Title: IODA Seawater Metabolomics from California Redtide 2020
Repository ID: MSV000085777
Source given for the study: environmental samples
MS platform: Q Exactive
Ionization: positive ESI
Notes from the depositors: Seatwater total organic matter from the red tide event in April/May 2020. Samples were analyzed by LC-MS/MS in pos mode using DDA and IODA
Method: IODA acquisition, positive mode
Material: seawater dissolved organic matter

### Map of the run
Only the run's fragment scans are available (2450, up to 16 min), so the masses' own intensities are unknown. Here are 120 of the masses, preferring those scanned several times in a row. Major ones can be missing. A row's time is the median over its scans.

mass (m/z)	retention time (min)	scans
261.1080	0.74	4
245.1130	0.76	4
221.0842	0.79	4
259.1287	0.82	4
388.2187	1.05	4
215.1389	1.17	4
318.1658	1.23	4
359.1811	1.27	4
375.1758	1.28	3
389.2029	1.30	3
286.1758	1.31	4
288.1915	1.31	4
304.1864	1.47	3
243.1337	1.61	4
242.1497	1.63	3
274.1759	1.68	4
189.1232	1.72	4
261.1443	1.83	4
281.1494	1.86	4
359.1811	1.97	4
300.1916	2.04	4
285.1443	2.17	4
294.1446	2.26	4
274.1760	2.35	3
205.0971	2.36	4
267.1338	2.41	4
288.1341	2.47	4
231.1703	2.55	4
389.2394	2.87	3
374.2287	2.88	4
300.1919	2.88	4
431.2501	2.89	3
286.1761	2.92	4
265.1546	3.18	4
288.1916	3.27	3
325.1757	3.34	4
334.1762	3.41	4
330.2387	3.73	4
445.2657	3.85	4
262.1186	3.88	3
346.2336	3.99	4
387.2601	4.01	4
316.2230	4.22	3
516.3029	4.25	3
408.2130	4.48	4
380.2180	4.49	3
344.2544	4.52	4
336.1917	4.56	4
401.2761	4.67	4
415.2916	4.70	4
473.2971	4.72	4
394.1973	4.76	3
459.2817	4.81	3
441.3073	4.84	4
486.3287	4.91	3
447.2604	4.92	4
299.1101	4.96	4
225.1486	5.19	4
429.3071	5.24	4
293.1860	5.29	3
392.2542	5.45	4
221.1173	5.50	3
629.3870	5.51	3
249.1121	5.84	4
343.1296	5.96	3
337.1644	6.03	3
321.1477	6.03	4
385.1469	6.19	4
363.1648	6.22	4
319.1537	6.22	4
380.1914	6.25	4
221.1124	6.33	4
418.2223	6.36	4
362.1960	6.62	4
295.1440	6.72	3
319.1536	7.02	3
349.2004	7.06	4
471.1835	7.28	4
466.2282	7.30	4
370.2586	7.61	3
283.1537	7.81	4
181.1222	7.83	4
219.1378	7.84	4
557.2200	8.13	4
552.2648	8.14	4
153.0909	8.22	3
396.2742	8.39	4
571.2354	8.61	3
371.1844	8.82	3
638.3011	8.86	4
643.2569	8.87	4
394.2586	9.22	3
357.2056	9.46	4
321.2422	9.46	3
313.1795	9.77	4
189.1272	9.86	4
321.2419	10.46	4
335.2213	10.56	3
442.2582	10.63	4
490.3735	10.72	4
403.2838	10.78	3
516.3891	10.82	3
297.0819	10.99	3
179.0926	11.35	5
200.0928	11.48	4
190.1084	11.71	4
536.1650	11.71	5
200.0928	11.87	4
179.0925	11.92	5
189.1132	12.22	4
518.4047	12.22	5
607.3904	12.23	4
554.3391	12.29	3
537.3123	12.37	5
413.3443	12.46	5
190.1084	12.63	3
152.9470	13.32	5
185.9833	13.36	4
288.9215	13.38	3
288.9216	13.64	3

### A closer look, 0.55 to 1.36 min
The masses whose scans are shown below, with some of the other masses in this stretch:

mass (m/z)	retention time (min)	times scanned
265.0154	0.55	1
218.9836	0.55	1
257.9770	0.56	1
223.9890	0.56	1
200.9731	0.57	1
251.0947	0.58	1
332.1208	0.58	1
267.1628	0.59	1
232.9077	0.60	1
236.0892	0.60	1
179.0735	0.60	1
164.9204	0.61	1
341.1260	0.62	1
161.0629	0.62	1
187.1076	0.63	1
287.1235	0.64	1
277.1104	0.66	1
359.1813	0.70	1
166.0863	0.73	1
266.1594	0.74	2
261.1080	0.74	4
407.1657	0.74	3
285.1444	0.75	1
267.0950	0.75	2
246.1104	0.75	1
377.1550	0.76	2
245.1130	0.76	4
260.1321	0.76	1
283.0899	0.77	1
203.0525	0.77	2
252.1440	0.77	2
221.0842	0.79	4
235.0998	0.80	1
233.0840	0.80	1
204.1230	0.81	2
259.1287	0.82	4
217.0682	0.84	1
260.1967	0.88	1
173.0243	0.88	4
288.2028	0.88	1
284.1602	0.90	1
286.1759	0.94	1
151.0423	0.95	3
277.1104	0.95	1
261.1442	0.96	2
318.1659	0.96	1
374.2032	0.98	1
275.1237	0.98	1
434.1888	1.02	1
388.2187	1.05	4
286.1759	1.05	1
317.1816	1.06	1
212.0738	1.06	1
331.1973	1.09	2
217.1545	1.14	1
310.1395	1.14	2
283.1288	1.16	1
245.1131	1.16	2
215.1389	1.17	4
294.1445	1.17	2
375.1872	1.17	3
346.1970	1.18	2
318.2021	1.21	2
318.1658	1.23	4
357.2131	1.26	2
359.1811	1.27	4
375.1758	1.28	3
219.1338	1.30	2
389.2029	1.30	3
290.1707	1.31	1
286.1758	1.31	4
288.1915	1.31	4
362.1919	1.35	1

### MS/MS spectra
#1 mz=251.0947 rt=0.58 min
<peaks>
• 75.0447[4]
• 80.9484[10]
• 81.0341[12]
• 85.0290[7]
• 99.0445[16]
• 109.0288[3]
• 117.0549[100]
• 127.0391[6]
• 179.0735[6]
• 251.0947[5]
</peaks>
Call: Ranked ion formulas (unconfirmed): C10H19O5S+ 0.88. If right, neutral C10H18O5S, [M+H]+. Under C10H19O5S+: assigned product ions: 179.0735 C7H15O3S+, 127.0391 C6H7O3+, 117.0549 C5H9O3+, 99.0445 C5H7O2+, 85.0290 C4H5O2+, 81.0341 C5H5O+.

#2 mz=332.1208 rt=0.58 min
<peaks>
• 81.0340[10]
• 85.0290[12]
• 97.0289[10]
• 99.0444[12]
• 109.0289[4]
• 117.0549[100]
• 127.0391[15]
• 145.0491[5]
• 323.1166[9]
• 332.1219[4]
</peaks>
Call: By mass alone: 127.0391 C6H7O3+, 117.0549 C5H9O3+, 99.0444 C5H7O2+, 97.0289 C5H5O2+, 85.0290 C4H5O2+, 81.0340 C5H5O+.

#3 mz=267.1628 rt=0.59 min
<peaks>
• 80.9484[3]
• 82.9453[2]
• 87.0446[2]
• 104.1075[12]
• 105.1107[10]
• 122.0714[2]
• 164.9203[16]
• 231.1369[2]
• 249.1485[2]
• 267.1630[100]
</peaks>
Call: Mass differences fit C6H10O5 to 105.1107. By mass alone: 122.0714 C6H8N3+.

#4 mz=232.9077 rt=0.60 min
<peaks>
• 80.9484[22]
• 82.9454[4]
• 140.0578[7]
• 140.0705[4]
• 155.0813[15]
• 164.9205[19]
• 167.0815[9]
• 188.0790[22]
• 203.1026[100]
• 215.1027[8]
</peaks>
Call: Unknown.

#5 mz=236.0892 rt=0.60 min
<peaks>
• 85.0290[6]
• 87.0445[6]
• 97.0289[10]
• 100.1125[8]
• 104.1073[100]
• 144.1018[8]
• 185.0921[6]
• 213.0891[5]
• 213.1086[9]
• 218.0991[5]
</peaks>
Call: Ranked ion formulas (unconfirmed): C10H15NNaO4+ 0.08. By mass alone: 144.1018 C7H14NO2+, 100.1125 C6H14N+, 97.0289 C5H5O2+, 87.0445 C4H7O2+, 85.0290 C4H5O2+.

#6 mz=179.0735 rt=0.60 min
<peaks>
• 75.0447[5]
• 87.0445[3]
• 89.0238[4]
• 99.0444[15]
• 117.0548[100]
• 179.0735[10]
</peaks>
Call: [M+H]+ of C7H14O3S; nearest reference C[S+](C)CCC(O)CC(=O)[O-], or a close isomer.
Annotated peaks: 75.0447 C3H7O2+; 87.0445 C4H7O2+ (loss of C3H8OS); 89.0238 C3H5O3+ (loss of C4H10S); 99.0444 C5H7O2+; 117.0548 C5H9O3+ (loss of C2H6S); 179.0735 C7H15O3S+ precursor

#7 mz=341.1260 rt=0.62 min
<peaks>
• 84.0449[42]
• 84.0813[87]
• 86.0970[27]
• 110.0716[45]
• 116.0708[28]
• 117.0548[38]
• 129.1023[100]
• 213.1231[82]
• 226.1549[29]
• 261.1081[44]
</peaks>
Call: By mass alone: 129.1023 C6H13N2O+, 117.0548 C5H9O3+, 116.0708 C5H10NO2+, 110.0716 C5H8N3+, 86.0970 C5H12N+, 84.0813 C5H10N+, 84.0449 C4H6NO+.

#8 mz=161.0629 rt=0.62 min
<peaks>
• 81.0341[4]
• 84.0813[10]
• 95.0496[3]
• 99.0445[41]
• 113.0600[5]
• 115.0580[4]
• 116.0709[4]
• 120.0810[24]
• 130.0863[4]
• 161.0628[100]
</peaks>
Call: Mass differences fit CH2O2 to 115.0580, CH4S to 113.0600. By mass alone: 113.0600 C6H9O2+, 99.0445 C5H7O2+, 84.0813 C5H10N+.

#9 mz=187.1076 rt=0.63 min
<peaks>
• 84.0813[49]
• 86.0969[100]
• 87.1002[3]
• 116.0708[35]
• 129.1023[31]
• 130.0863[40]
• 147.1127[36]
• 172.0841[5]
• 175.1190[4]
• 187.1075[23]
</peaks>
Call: The ion is C8H15N2O3+. Confidence 0.99.
Annotated peaks: 84.0813 C5H10N+; 86.0969 C5H12N+; 116.0708 C5H10NO2+ (loss of C3H5NO); 129.1023 C6H13N2O+ (loss of C2H2O2); 130.0863 C6H12NO2+ (loss of C2H3NO); 187.1075 C8H15N2O3+ precursor

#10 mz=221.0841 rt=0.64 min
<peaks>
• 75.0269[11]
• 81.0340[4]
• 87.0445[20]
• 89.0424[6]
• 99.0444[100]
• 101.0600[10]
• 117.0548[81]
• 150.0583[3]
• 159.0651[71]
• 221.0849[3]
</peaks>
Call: Tentative composition C9H17O4S+. Confidence 0.75.
Annotated peaks: 75.0269 C3H7S+; 81.0340 C5H5O+; 87.0445 C4H7O2+; 89.0424 C4H9S+; 99.0444 C5H7O2+; 101.0600 C5H9O2+; 117.0548 C5H9O3+; 159.0651 C7H11O4+ (loss of C2H6S); 221.0849 C9H17O4S+ precursor
Structure candidates for C9H17O4S [M]+, most likely first: CC(=O)OC(CC[S+](C)C)CC(=O)O (in silico): 5%; CC(=O)OCCOC(=O)CC[S+](C)C (in silico): 3%; CC(=O)OCC(C[S+](C)C)OC(C)=O (in silico): 3%; none of these: 89%

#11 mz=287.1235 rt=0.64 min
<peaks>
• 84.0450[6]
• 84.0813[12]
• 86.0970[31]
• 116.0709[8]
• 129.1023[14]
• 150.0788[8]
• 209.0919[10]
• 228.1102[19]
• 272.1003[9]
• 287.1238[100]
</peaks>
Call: Tentative composition C12H19N2O6+. Confidence 0.67.
Annotated peaks: 84.0450 C4H6NO+; 84.0813 C5H10N+; 86.0970 C5H12N+; 116.0709 C5H10NO2+; 129.1023 C6H13N2O+; 150.0788 C8H10N2O+•; 209.0919 C10H13N2O3+ (loss of C2H6O3); 228.1102 C10H16N2O4+•; 272.1003 C11H16N2O6+•; 287.1238 C12H19N2O6+ precursor

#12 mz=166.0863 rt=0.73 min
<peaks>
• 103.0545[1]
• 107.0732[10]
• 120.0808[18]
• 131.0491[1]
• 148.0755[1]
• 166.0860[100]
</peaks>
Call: The ion is C9H12NO2+. Confidence 1.00.
Annotated peaks: 103.0545 C8H7+ (loss of CH5NO2); 107.0732 C7H9N+•; 120.0808 C8H10N+ (loss of CH2O2); 166.0860 C9H12NO2+ precursor

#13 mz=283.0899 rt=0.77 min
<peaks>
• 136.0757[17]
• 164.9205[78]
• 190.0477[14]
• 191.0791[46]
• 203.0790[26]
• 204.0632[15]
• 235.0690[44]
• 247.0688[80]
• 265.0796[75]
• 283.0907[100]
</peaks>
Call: C10H16N2NaO6+; most likely C10H16N2O6 as [M+Na]+. No structure assigned. Confidence 0.91. Class: Carboxylic acids and derivatives. Another ion of the same compound would help confirm this.
Annotated peaks: 136.0757 C8H10NO+; 190.0477 C8H9NNaO3+ (loss of C2H7NO3); 191.0791 C8H12N2NaO2+ (loss of C2H4O4); 203.0790 C9H12N2NaO2+ (loss of CH4O4); 204.0632 C9H11NNaO3+ (loss of CH5NO3); 235.0690 C9H12N2NaO4+ (loss of CH4O2); 265.0796 C10H14N2NaO5+ (loss of H2O); 283.0907 C10H16N2NaO6+ precursor

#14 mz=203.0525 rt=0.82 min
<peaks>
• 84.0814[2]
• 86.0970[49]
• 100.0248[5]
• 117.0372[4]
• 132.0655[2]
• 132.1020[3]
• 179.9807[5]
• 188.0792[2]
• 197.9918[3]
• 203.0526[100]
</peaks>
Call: Unknown.

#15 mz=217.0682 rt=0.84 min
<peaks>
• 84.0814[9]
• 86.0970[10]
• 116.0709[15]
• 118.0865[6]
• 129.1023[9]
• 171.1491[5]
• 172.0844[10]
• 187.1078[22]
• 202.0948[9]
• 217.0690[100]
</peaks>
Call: No confident match or formula.

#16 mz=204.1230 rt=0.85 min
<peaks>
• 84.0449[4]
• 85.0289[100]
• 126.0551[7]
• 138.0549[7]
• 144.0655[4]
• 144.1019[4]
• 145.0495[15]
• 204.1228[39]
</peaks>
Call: The ion is C9H18NO4+. Confidence 1.00.
Annotated peaks: 84.0449 C4H6NO+; 85.0289 C4H5O2+; 126.0551 C6H8NO2+; 138.0549 C7H8NO2+; 144.0655 C6H10NO3+ (loss of C3H8O); 145.0495 C6H9O4+ (loss of C3H9N); 204.1228 C9H18NO4+ precursor

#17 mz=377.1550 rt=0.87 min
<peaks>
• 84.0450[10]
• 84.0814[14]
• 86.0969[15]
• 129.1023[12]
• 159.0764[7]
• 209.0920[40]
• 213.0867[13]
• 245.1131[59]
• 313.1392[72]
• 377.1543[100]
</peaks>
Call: Ranked ion formulas (unconfirmed): C15H25N2O9+ 0.84. If right, neutral C15H24N2O9, [M+H]+. Under C15H25N2O9+: fragments: 313.1392 C14H21N2O6+, 245.1131 C10H17N2O5+, 213.0867 C9H13N2O4+, 209.0920 C10H13N2O3+, 159.0764 C6H11N2O3+, 129.1023 C6H13N2O+, 86.0969 C5H12N+, 84.0814 C5H10N+, 84.0450 C4H6NO+. Mass differences fit CH2O2 + H2O to 313.1392, C5H8O4 to 245.1131.

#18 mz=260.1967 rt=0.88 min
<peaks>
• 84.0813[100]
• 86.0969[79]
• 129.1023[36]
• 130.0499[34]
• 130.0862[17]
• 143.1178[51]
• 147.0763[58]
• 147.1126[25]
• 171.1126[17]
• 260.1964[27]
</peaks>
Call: Level 3: C12H25N3O3 | [M+H]+ | Lysyl-Isoleucine or isomer | CCC(C)C(NC(=O)C(N)CCCCN)C(=O)O Alternative with the same formula: isoleucyl-lysine (CCC(C)C(N)C(=O)NC(CCCCN)C(=O)O). (Organic acids and derivatives > Carboxylic acids and derivatives).
Annotated peaks: 84.0813 C5H10N+; 86.0969 C5H12N+; 129.1023 C6H13N2O+; 130.0499 C5H8NO3+; 130.0862 C6H12NO2+; 143.1178 C7H15N2O+; 147.0763 C5H11N2O3+; 147.1126 C6H15N2O2+; 171.1126 C8H15N2O2+ (loss of C4H11NO); 260.1964 C12H26N3O3+ precursor

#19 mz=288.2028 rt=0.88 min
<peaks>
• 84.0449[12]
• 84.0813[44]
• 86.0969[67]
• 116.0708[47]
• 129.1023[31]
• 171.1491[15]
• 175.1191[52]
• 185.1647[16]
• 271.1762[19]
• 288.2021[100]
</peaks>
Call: C12H26N5O3+; most likely C12H25N5O3 as [M+H]+. No structure assigned. Confidence 0.95.
Annotated peaks: 84.0449 C4H6NO+; 84.0813 C5H10N+; 86.0969 C5H12N+; 116.0708 C5H10NO2+; 129.1023 C6H13N2O+; 171.1491 C9H19N2O+; 175.1191 C6H15N4O2+; 185.1647 C10H21N2O+; 271.1762 C12H23N4O3+ (loss of NH3); 288.2021 C12H26N5O3+ precursor
Structure candidates for C12H25N5O3 [M+H]+, most likely first: LR dipeptide, CC(C)CC(N)C(=O)NC(CCCN=C(N)N)C(=O)O: 24%; isoleucylarginine, CCC(C)C(N)C(=O)NC(CCCN=C(N)N)C(=O)O: 13%; none of these: 63%

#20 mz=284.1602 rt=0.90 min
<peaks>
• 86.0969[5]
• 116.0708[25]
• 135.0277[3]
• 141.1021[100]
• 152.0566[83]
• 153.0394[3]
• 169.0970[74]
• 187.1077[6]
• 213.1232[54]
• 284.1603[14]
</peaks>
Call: C13H22N3O4+; most likely C13H21N3O4 as [M+H]+. No structure assigned. Confidence 0.99.
Annotated peaks: 86.0969 C5H12N+; 116.0708 C5H10NO2+; 141.1021 C7H13N2O+; 169.0970 C8H13N2O2+; 187.1077 C8H15N2O3+ (loss of C5H7NO); 213.1232 C10H17N2O3+ (loss of C3H5NO); 284.1603 C13H22N3O4+ precursor
Structure candidates for C13H21N3O4 [M+H]+, most likely first: Ala-Pro-Pro, CC(N)C(=O)N1CCCC1C(=O)N1CCCC1C(=O)O: 34%; Pro-Ala-Pro, CC(NC(=O)C1CCCN1)C(=O)N1CCCC1C(=O)O: 6%; none of these: 60%

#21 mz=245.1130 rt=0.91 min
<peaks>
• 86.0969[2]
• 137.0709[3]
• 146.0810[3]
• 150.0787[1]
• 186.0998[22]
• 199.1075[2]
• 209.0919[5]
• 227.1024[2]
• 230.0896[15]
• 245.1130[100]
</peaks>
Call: [M+H]+ of C10H16N2O5, probably Palythine, COC1=C(NCC(=O)O)CC(O)(CO)CC1=N. Confidence 0.79.
Annotated peaks: 86.0969 C5H12N+; 137.0709 C7H9N2O+; 146.0810 C6H12NO3+ (loss of C4H5NO2); 199.1075 C9H15N2O3+ (loss of CH2O2); 209.0919 C10H13N2O3+ (loss of 2 H2O); 227.1024 C10H15N2O4+ (loss of H2O); 230.0896 C9H14N2O5+•; 245.1130 C10H17N2O5+ precursor
Structure candidates for C10H16N2O5 [M+H]+, most likely first: Palythine, COC1=C(NCC(=O)O)CC(O)(CO)CC1=N: 79%; none of these: 21%

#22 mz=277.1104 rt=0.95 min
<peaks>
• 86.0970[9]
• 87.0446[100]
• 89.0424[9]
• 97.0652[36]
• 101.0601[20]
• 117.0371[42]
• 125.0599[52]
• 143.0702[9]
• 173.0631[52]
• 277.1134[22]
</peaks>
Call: Ranked ion formulas (unconfirmed): C12H21O5S+ 0.36. By mass alone: 143.0702 C7H11O3+, 125.0599 C7H9O2+, 101.0601 C5H9O2+, 97.0652 C6H9O+, 87.0446 C4H7O2+, 86.0970 C5H12N+.

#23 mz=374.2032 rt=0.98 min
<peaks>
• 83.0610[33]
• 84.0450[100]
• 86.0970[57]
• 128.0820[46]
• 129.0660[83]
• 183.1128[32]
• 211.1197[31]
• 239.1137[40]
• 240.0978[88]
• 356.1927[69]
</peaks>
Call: [M+H]+ of C15H27N5O6; a weak lead is Gln-Gln-Val, CC(C)C(NC(=O)C(CCC(N)=O)NC(=O)C(N)CCC(N)=O)C(=O)O or something close to it. Confidence 0.52. Class: Polypeptides.
Annotated peaks: 83.0610 C4H7N2+; 84.0450 C4H6NO+; 86.0970 C5H12N+; 128.0820 C5H10N3O+; 129.0660 C5H9N2O2+; 183.1128 C9H15N2O2+; 211.1197 C9H15N4O2+; 239.1137 C10H15N4O3+; 240.0978 C10H14N3O4+; 356.1927 C15H26N5O5+ (loss of H2O)
Structure candidates for C15H27N5O6 [M+H]+, most likely first: Gln-Gln-Val, CC(C)C(NC(=O)C(CCC(N)=O)NC(=O)C(N)CCC(N)=O)C(=O)O: 34%; none of these: 66%

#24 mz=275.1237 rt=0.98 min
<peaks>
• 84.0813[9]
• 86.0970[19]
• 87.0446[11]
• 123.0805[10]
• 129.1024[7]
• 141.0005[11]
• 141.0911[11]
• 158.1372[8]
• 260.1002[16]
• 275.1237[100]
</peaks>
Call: Tentative composition C11H19N2O6+. The call may need more than this one scan. Confidence 0.70.
Annotated peaks: 84.0813 C5H10N+; 86.0970 C5H12N+; 87.0446 C4H7O2+; 123.0805 C8H11O+; 129.1024 C6H13N2O+; 141.0911 C8H13O2+; 260.1002 C10H16N2O6+•; 275.1237 C11H19N2O6+ precursor
Structure candidates for C11H18N2O6 [M+H]+, most likely first: CC(=O)NCCCC(NC(=O)CCC(=O)O)C(=O)O (in silico): 10%; CC(=O)NC(CCCNC(=O)CCC(=O)O)C(=O)O (in silico): 3%; none of these: 87%

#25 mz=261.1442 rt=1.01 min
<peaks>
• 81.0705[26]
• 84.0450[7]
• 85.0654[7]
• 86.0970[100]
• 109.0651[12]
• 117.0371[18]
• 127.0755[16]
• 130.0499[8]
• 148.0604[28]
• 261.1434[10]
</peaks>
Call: C11H21N2O5+; most likely C11H20N2O5 as [M+H]+. No structure assigned. Confidence 0.99. Class: Carboxylic acids and derivatives.
Annotated peaks: 81.0705 C6H9+; 84.0450 C4H6NO+; 85.0654 C5H9O+; 86.0970 C5H12N+; 109.0651 C7H9O+; 127.0755 C7H11O2+; 130.0499 C5H8NO3+; 148.0604 C5H10NO4+; 261.1434 C11H21N2O5+ precursor
Structure candidates for C11H20N2O5 [M+H]+, most likely first: Leu-Glu, CC(C)CC(N)C(=O)NC(CCC(=O)O)C(=O)O: 7%; Isoleucylglutamate, CCC(C)C(N)C(=O)NC(CCC(=O)O)C(=O)O: 3%; none of these: 90%

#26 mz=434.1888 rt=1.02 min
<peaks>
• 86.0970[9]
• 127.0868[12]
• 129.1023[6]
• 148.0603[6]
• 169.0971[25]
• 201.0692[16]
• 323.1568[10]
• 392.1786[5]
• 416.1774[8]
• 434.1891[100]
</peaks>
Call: C17H32N5O4S2+; most likely C17H31N5O4S2 as [M+H]+. No structure assigned. A better scan would help confirm this. Confidence 0.81.
Annotated peaks: 86.0970 C5H12N+; 127.0868 C6H11N2O+; 129.1023 C6H13N2O+; 148.0603 C5H10NO4+; 169.0971 C8H13N2O2+; 323.1568 C12H27N4O2S2+; 392.1786 C15H30N5O3S2+ (loss of C2H2O); 416.1774 C17H30N5O3S2+ (loss of H2O); 434.1891 C17H32N5O4S2+ precursor

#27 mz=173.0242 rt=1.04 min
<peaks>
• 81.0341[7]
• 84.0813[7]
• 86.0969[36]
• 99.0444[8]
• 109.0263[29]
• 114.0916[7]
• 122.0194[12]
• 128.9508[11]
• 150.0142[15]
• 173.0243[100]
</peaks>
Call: By mass alone: 99.0444 C5H7O2+.

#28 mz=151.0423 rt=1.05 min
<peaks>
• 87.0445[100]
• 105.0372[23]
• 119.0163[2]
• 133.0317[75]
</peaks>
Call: C5H11O3S+; most likely C5H10O3S as [M+H]+. No structure assigned. Confidence 0.97.
Annotated peaks: 87.0445 C4H7O2+ (loss of CH4OS); 105.0372 C4H9OS+ (loss of CH2O2); 133.0317 C5H9O2S+ (loss of H2O)

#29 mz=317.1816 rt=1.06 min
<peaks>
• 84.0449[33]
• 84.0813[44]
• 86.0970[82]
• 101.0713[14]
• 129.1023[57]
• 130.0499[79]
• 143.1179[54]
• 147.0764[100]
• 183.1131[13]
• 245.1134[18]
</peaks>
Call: C13H25N4O5+; most likely C13H24N4O5 as [M+H]+. No structure assigned. Confidence 0.94.
Annotated peaks: 84.0449 C4H6NO+; 84.0813 C5H10N+; 86.0970 C5H12N+; 101.0713 C4H9N2O+; 129.1023 C6H13N2O+; 130.0499 C5H8NO3+; 143.1179 C7H15N2O+; 147.0764 C5H11N2O3+; 183.1131 C9H15N2O2+; 245.1134 C10H17N2O5+ (loss of C3H8N2)
Structure candidates for C13H24N4O5 [M+H]+, most likely first: Gly-Leu-Gln, CC(C)CC(NC(=O)CN)C(=O)NC(CCC(N)=O)C(=O)O: 16%; Gly-Ile-Gln, CCC(C)C(NC(=O)CN)C(=O)NC(CCC(N)=O)C(=O)O: 12%; none of these: 72%

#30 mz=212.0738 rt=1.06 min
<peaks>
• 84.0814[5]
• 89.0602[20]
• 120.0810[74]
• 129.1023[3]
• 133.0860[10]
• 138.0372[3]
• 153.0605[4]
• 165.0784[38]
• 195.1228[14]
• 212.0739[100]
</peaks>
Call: Ion C10H14NO2S+; neutral C10H13NO2S, RDBE 5; structure open.
Annotated peaks: 84.0814 C5H10N+; 120.0810 C8H10N+ (loss of C2H4O2S); 165.0784 C9H11NO2+•; 212.0739 C10H14NO2S+ precursor

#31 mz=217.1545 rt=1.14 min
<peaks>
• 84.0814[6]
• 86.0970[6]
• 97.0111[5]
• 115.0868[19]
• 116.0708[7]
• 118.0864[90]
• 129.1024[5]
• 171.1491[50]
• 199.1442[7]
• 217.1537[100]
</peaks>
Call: C10H21N2O3+; most likely C10H20N2O3 as [M+H]+. No structure assigned. Confidence 0.95. Class: Carboxylic acids and derivatives.
Annotated peaks: 84.0814 C5H10N+; 86.0970 C5H12N+; 115.0868 C5H11N2O+; 116.0708 C5H10NO2+; 118.0864 C5H12NO2+ (loss of C5H9NO); 129.1024 C6H13N2O+ (loss of C4H8O2); 171.1491 C9H19N2O+ (loss of CH2O2); 199.1442 C10H19N2O2+ (loss of H2O); 217.1537 C10H21N2O3+ precursor

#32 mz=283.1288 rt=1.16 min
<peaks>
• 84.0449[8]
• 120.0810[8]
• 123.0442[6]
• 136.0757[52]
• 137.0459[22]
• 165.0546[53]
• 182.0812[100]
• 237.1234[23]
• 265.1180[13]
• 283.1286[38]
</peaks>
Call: [M+H]+ of C13H18N2O5; a weak lead is Thr-Tyr, CC(O)C(N)C(=O)NC(Cc1ccc(O)cc1)C(=O)O or something close to it. Confidence 0.66.
Annotated peaks: 84.0449 C4H6NO+; 120.0810 C8H10N+; 123.0442 C7H7O2+; 136.0757 C8H10NO+; 165.0546 C9H9O3+; 182.0812 C9H12NO3+; 237.1234 C12H17N2O3+ (loss of CH2O2); 265.1180 C13H17N2O4+ (loss of H2O); 283.1286 C13H19N2O5+ precursor

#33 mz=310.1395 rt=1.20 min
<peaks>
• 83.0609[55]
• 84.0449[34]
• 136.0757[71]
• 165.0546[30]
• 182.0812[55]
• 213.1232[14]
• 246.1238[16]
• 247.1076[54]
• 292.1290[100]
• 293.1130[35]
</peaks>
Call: [M+H]+ of C14H19N3O5; probably Gln-Tyr, NC(=O)CCC(N)C(=O)NC(Cc1ccc(O)cc1)C(=O)O or a near isomer. Confidence 0.71. Class: Carboxylic acids and derivatives.
Annotated peaks: 83.0609 C4H7N2+; 84.0449 C4H6NO+; 136.0757 C8H10NO+; 165.0546 C9H9O3+; 182.0812 C9H12NO3+; 213.1232 C10H17N2O3+ (loss of C4H3NO2); 246.1238 C13H16N3O2+ (loss of CH2O2 + H2O); 247.1076 C13H15N2O3+ (loss of CH5NO2); 292.1290 C14H18N3O4+ (loss of H2O); 293.1130 C14H17N2O5+ (loss of NH3)

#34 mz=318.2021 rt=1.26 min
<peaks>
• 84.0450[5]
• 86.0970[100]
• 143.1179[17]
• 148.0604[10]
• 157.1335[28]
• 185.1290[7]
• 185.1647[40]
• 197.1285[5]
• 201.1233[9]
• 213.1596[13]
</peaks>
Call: C14H28N3O5+; most likely C14H27N3O5 as [M+H]+. No structure assigned. Confidence 1.00.
Annotated peaks: 84.0450 C4H6NO+; 86.0970 C5H12N+; 143.1179 C7H15N2O+; 148.0604 C5H10NO4+; 157.1335 C8H17N2O+; 185.1290 C9H17N2O2+; 185.1647 C10H21N2O+; 197.1285 C10H17N2O2+; 201.1233 C9H17N2O3+; 213.1596 C11H21N2O2+

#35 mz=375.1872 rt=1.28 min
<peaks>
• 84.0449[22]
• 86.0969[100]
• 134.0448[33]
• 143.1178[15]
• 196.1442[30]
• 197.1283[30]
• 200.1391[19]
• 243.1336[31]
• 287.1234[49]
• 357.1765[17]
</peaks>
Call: Tentative composition C15H27N4O7+. Confidence 0.82.
Annotated peaks: 84.0449 C4H6NO+; 86.0969 C5H12N+; 134.0448 C4H8NO4+; 143.1178 C7H15N2O+; 196.1442 C10H18N3O+; 197.1283 C10H17N2O2+; 200.1391 C9H18N3O2+; 243.1336 C11H19N2O4+; 287.1234 C12H19N2O6+ (loss of C3H8N2O); 357.1765 C15H25N4O6+ (loss of H2O)
Structure candidates for C15H26N4O7 [M+H]+, most likely first: Glu-Ile-Asn, CCC(C)C(NC(=O)C(N)CCC(=O)O)C(=O)NC(CC(N)=O)C(=O)O: 5%; CC(C)CC(N)C(=O)NCC(=O)NC(C)C(=O)NC(CC(=O)O)C(=O)O (in silico): 3%; Leu-Asp-Gln, CC(C)CC(N)C(=O)NC(CC(=O)O)C(=O)NC(CCC(N)=O)C(=O)O: 3%; none of these: 89%

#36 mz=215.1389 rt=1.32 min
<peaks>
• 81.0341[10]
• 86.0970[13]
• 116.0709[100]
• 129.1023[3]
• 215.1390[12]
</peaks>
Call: The ion is C10H19N2O3+. Confidence 1.00. Class: Carboxylic acids and derivatives.
Annotated peaks: 81.0341 C5H5O+; 86.0970 C5H12N+; 116.0709 C5H10NO2+ (loss of C5H9NO); 215.1390 C10H19N2O3+ precursor

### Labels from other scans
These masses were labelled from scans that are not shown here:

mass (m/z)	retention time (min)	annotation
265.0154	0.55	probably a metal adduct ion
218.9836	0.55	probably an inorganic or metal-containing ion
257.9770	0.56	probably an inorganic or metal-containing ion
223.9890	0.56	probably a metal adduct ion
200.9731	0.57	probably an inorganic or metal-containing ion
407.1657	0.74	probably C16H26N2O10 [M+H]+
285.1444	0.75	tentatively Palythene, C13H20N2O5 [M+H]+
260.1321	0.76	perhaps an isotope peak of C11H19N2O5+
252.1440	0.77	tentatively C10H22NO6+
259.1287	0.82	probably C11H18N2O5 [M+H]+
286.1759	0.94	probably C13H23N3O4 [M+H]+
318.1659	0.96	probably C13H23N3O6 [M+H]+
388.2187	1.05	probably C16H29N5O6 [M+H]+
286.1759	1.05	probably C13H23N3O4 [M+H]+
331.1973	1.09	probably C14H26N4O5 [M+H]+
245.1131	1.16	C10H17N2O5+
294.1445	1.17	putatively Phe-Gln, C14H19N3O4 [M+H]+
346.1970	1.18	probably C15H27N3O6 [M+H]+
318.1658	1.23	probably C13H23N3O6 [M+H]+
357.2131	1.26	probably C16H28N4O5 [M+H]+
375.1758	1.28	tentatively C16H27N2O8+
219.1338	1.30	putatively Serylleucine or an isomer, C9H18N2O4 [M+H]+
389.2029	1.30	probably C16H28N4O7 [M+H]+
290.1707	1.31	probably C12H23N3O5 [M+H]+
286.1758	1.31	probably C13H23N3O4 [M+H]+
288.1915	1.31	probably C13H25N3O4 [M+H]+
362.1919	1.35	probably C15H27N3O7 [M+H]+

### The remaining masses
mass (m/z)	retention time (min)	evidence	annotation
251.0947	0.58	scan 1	unknown
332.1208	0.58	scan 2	unknown
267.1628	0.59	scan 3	unknown
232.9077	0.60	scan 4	unknown
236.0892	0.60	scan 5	unknown
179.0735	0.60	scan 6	tentatively C[S+](C)CCC(O)CC(=O)[O-] or an isomer, C7H14O3S [M+H]+
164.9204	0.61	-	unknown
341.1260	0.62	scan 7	unknown
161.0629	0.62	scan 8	unknown
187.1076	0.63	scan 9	C8H15N2O3+
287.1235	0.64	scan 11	tentatively C12H19N2O6+
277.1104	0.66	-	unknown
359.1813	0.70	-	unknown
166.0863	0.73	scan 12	C9H12NO2+
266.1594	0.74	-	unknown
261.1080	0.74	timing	probably [M+H]+ of the molecule that gives 283.0899 (C10H16N2O6)
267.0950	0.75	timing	probably [M+Na]+ of the molecule that gives 245.1130 (likely Palythine)
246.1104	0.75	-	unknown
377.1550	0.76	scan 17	unknown
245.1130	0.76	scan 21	likely Palythine, C10H16N2O5 [M+H]+
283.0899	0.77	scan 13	probably C10H16N2O6 [M+Na]+
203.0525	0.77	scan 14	unknown
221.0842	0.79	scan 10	tentatively C9H17O4S+
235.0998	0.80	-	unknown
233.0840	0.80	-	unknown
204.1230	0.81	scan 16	C9H18NO4+
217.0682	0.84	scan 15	unknown
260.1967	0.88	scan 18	tentatively Lysyl-Isoleucine or an isomer, C12H25N3O3 [M+H]+
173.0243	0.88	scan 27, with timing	probably [M+Na]+ of the molecule that gives 151.0423 (C5H10O3S)
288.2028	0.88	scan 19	probably C12H25N5O3 [M+H]+
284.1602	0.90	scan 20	probably C13H21N3O4 [M+H]+
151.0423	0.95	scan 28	probably C5H10O3S [M+H]+
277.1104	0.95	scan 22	unknown
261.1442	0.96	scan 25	probably C11H20N2O5 [M+H]+
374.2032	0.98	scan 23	tentatively Gln-Gln-Val or an isomer, C15H27N5O6 [M+H]+
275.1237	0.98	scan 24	tentatively C11H19N2O6+
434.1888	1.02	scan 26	probably C17H31N5O4S2 [M+H]+
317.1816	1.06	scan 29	probably C13H24N4O5 [M+H]+
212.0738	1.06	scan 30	C10H14NO2S+
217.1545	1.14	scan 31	probably C10H20N2O3 [M+H]+
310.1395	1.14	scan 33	likely Gln-Tyr or an isomer, C14H19N3O5 [M+H]+
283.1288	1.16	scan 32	tentatively Thr-Tyr or an isomer, C13H18N2O5 [M+H]+
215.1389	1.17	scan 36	C10H19N2O3+
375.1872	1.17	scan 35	tentatively C15H27N4O7+
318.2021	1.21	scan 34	probably C14H27N3O5 [M+H]+
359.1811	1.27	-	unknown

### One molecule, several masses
- At 0.76 min, 2 masses probably come from one molecule, likely Palythine (C10H16N2O5): 245.1130 [M+H]+ and 267.0950 [M+Na]+.
- At 0.77 min, 2 masses probably come from one molecule, C10H16N2O6: 283.0899 [M+Na]+ and 261.1080 [M+H]+.
- At 0.95 min, 2 masses probably come from one molecule, C5H10O3S: 151.0423 [M+H]+ and 173.0243 [M+Na]+.